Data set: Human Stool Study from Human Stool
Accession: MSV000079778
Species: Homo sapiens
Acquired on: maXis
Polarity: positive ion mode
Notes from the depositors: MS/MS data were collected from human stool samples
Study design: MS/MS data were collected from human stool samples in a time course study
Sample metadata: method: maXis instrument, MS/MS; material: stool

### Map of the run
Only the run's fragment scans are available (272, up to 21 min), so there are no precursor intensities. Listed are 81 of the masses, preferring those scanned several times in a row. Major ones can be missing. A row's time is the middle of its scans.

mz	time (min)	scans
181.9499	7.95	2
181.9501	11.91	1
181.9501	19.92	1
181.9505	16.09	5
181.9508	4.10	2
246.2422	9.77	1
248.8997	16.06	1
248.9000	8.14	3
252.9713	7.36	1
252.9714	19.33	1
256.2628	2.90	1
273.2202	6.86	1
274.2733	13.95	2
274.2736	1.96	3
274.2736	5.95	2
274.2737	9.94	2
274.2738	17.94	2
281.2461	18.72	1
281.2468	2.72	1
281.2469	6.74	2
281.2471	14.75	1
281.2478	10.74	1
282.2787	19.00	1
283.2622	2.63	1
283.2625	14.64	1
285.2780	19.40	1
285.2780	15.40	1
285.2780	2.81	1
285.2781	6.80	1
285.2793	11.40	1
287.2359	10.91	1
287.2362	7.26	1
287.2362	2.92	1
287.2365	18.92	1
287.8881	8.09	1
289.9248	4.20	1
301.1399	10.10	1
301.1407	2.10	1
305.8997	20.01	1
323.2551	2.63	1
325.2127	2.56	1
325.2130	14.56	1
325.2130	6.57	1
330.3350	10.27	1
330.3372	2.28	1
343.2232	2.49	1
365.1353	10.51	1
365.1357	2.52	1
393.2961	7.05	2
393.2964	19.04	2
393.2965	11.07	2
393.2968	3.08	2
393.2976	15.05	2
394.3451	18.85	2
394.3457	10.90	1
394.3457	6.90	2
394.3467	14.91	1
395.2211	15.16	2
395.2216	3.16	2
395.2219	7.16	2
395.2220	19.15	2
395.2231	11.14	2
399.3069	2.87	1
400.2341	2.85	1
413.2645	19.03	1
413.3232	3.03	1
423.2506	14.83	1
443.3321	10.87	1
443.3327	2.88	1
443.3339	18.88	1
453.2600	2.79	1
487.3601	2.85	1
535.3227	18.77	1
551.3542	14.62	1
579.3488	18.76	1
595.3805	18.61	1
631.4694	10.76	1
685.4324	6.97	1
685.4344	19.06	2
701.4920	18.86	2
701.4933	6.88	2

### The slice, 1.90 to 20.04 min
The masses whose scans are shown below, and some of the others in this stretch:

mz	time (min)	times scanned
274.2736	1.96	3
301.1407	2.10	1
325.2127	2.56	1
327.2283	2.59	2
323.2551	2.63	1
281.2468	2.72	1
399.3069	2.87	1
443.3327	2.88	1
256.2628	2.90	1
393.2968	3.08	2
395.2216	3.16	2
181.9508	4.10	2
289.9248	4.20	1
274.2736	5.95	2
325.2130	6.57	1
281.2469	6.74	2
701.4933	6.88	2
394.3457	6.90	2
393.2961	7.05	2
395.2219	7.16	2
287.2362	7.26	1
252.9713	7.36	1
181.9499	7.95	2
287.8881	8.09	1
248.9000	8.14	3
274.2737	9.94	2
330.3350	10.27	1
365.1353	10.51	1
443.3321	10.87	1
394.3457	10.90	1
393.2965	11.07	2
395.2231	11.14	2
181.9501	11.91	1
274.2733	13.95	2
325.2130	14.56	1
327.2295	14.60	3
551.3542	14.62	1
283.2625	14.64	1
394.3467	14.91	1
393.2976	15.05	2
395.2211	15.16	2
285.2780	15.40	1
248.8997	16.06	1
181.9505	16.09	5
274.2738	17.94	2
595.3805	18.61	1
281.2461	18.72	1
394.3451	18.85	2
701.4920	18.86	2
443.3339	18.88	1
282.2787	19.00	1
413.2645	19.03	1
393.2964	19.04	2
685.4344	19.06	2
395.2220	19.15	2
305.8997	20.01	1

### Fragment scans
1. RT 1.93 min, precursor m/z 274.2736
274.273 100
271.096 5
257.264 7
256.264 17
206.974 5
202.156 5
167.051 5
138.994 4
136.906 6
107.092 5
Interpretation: Ion formula probably C16H36NO2+.

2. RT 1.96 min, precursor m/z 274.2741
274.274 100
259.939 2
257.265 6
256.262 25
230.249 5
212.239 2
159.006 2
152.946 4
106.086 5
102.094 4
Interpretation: Likely formula C16H35NO2 ([M+H]+, ion C16H36NO2+). Confidence 0.71.
Peaks:
m/z 274.274 precursor
m/z 256.262 C16H34NO+ (loss of H2O)
m/z 230.249 C14H32NO+ (loss of C2H4O)
m/z 212.239 C14H30N+ (loss of C2H6O2)
m/z 106.086 C4H12NO2+

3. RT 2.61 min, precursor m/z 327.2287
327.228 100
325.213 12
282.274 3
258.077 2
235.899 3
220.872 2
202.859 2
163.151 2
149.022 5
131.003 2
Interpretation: Ion formula probably C20H32NaO2+. This ion alone may not settle the call.

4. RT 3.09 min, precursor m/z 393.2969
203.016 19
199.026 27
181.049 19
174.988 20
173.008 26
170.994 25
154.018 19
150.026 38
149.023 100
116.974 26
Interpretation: Formula: undetermined. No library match.

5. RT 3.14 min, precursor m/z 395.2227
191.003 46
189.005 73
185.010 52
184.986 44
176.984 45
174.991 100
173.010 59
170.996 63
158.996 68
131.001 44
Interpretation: Likely metal adduct ion. A better scan would help confirm this. Confidence 0.58.

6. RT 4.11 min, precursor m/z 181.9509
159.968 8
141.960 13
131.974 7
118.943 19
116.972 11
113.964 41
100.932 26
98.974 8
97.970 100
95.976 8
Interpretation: Likely inorganic or metal-containing ion. Confidence 0.80.

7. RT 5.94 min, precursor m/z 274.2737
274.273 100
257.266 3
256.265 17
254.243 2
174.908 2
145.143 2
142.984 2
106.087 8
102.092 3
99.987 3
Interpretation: Ion formula probably C16H36NO2+. Confidence 0.85.
Chance of each structure:
0.17 Palmitic acid, CCCCCCCCCCCCCCCC(=O)O as [M+NH4]+
0.08 Lauryldiethanolamine, CCCCCCCCCCCCN(CCO)CCO as [M+H]+
0.75 not listed
Peaks:
m/z 274.273 precursor
m/z 256.265 C16H34NO+ (loss of H2O)
m/z 106.087 C4H12NO2+
m/z 102.092 C5H12NO+

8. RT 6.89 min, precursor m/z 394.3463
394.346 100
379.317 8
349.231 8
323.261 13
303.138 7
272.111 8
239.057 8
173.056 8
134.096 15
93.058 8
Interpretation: Ion formula probably C28H44N+. A better scan would help confirm this.

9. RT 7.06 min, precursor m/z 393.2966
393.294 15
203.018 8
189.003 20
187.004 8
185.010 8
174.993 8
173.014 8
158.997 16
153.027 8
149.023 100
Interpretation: Ion formula probably C22H42NaO4+. A better scan would help confirm this.

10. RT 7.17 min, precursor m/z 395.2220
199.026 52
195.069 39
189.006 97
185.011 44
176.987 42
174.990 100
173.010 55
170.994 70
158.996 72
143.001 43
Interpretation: Likely metal adduct ion. A better scan would help confirm this. Confidence 0.53.

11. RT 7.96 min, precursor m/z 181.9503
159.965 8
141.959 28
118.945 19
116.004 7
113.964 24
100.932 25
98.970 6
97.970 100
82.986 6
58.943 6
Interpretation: Likely inorganic or metal-containing ion. Confidence 0.80.

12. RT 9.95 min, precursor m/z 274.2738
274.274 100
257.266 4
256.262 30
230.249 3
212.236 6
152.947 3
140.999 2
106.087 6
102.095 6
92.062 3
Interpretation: Ion formula probably C16H36NO2+. Confidence 0.85.
Chance of each structure:
0.13 Palmitic acid, CCCCCCCCCCCCCCCC(=O)O as [M+NH4]+
0.07 Lauryldiethanolamine, CCCCCCCCCCCCN(CCO)CCO as [M+H]+
0.80 not listed
Peaks:
m/z 274.274 precursor
m/z 256.262 C16H34NO+ (loss of H2O)
m/z 230.249 C14H32NO+ (loss of C2H4O)
m/z 212.236 C14H30N+ (loss of C2H6O2)
m/z 106.087 C4H12NO2+

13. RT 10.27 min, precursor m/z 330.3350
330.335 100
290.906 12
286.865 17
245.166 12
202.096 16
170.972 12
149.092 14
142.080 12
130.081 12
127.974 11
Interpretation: Ion formula probably C20H44NO2+. A better scan would help confirm this. Much of the strong signal is not assigned to this ion.

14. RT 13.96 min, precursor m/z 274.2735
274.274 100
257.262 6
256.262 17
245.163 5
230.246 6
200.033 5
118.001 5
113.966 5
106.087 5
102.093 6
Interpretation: Ion formula probably C16H36NO2+.

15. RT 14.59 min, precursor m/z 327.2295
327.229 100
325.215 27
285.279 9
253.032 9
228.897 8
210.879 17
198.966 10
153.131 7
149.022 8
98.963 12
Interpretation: Ion formula probably C20H32NaO2+. This ion alone may not settle the call.

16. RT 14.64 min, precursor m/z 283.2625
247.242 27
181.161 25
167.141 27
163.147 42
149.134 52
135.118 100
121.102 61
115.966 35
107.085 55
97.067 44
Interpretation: Composition C18H35O2+; not identified further.

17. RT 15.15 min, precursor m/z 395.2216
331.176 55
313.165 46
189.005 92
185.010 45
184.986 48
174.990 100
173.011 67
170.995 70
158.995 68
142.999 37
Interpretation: Likely metal adduct ion. A better scan would help confirm this. Confidence 0.57.

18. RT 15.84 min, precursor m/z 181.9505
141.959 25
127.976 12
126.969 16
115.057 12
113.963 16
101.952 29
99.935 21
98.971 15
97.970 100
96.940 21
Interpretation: Likely inorganic or metal-containing ion. A better scan would help confirm this. Confidence 0.78.

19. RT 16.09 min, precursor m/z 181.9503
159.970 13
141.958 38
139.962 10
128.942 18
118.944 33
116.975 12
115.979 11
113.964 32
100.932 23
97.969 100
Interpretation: Likely inorganic or metal-containing ion. Confidence 0.80.

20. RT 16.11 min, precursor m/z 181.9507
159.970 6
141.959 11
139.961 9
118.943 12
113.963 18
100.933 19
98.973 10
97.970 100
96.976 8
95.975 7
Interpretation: Likely inorganic or metal-containing ion. Confidence 0.80.

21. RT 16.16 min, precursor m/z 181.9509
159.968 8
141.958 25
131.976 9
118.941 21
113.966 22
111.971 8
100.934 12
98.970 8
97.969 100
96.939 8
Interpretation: Likely inorganic or metal-containing ion. Confidence 0.80.

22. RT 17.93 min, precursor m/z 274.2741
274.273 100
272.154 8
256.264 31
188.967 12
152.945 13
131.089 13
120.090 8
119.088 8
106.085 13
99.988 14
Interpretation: Ion formula probably C16H36NO2+.

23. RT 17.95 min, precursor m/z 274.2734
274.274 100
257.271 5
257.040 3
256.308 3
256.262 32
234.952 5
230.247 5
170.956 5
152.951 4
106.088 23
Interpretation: Composition C16H36NO2+; not identified further. Confidence 0.91.
Chance of each structure:
0.18 Palmitic acid, CCCCCCCCCCCCCCCC(=O)O as [M+NH4]+
0.05 Lauryldiethanolamine, CCCCCCCCCCCCN(CCO)CCO as [M+H]+
0.77 not listed
Peaks:
m/z 274.274 precursor
m/z 256.262 C16H34NO+ (loss of H2O)
m/z 230.247 C14H32NO+ (loss of C2H4O)
m/z 106.088 C4H12NO2+

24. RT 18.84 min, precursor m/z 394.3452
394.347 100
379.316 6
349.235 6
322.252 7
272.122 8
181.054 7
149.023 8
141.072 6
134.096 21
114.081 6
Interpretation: Ion formula probably C28H44N+. A better scan would help confirm this.

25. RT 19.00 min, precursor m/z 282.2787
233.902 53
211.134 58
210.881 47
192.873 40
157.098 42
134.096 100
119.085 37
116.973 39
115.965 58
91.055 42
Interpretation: Ion formula probably C18H36NO+. Much of the strong signal is not assigned to this ion.

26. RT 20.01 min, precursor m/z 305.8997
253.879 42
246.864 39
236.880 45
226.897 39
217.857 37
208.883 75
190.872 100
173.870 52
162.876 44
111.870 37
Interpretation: Likely inorganic or metal-containing ion. Confidence 0.80.

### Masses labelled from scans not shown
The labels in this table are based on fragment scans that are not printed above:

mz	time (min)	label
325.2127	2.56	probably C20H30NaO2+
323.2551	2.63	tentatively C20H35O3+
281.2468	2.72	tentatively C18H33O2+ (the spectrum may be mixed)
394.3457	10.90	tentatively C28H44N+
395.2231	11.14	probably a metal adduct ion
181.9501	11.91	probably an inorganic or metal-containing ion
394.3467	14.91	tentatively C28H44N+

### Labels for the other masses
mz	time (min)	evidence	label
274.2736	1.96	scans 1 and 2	probably C16H35NO2 [M+H]+
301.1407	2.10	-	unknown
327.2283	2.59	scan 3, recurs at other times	tentatively C20H32NaO2+ (perhaps background, or a peak's tail)
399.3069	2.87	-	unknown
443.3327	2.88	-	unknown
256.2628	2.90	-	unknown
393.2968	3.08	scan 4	unknown
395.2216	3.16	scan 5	probably a metal adduct ion
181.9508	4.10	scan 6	probably an inorganic or metal-containing ion
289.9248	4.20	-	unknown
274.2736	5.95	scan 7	tentatively C16H36NO2+
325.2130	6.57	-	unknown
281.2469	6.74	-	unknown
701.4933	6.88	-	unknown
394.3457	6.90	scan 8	tentatively C28H44N+
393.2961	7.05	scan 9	tentatively C22H42NaO4+
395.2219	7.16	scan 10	probably a metal adduct ion
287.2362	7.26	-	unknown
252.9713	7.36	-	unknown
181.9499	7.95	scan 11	probably an inorganic or metal-containing ion
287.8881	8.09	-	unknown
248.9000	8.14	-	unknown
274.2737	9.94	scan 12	tentatively C16H36NO2+
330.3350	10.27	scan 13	tentatively C20H44NO2+ (the spectrum may be mixed)
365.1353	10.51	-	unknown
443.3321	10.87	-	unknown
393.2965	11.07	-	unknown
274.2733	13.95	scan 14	tentatively C16H36NO2+
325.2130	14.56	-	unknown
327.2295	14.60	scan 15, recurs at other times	tentatively C20H32NaO2+ (perhaps background, or a peak's tail)
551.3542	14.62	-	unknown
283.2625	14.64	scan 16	probably C18H35O2+
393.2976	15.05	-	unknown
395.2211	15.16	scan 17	probably a metal adduct ion
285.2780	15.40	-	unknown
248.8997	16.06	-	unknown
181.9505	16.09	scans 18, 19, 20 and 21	probably an inorganic or metal-containing ion
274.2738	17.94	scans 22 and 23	tentatively C16H36NO2+
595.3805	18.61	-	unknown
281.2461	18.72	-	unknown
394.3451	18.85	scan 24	tentatively C28H44N+
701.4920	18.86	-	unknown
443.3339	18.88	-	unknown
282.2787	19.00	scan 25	tentatively C18H36NO+ (the spectrum may be mixed)
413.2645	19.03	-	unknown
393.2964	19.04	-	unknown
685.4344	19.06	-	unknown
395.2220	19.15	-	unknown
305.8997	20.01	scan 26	probably an inorganic or metal-containing ion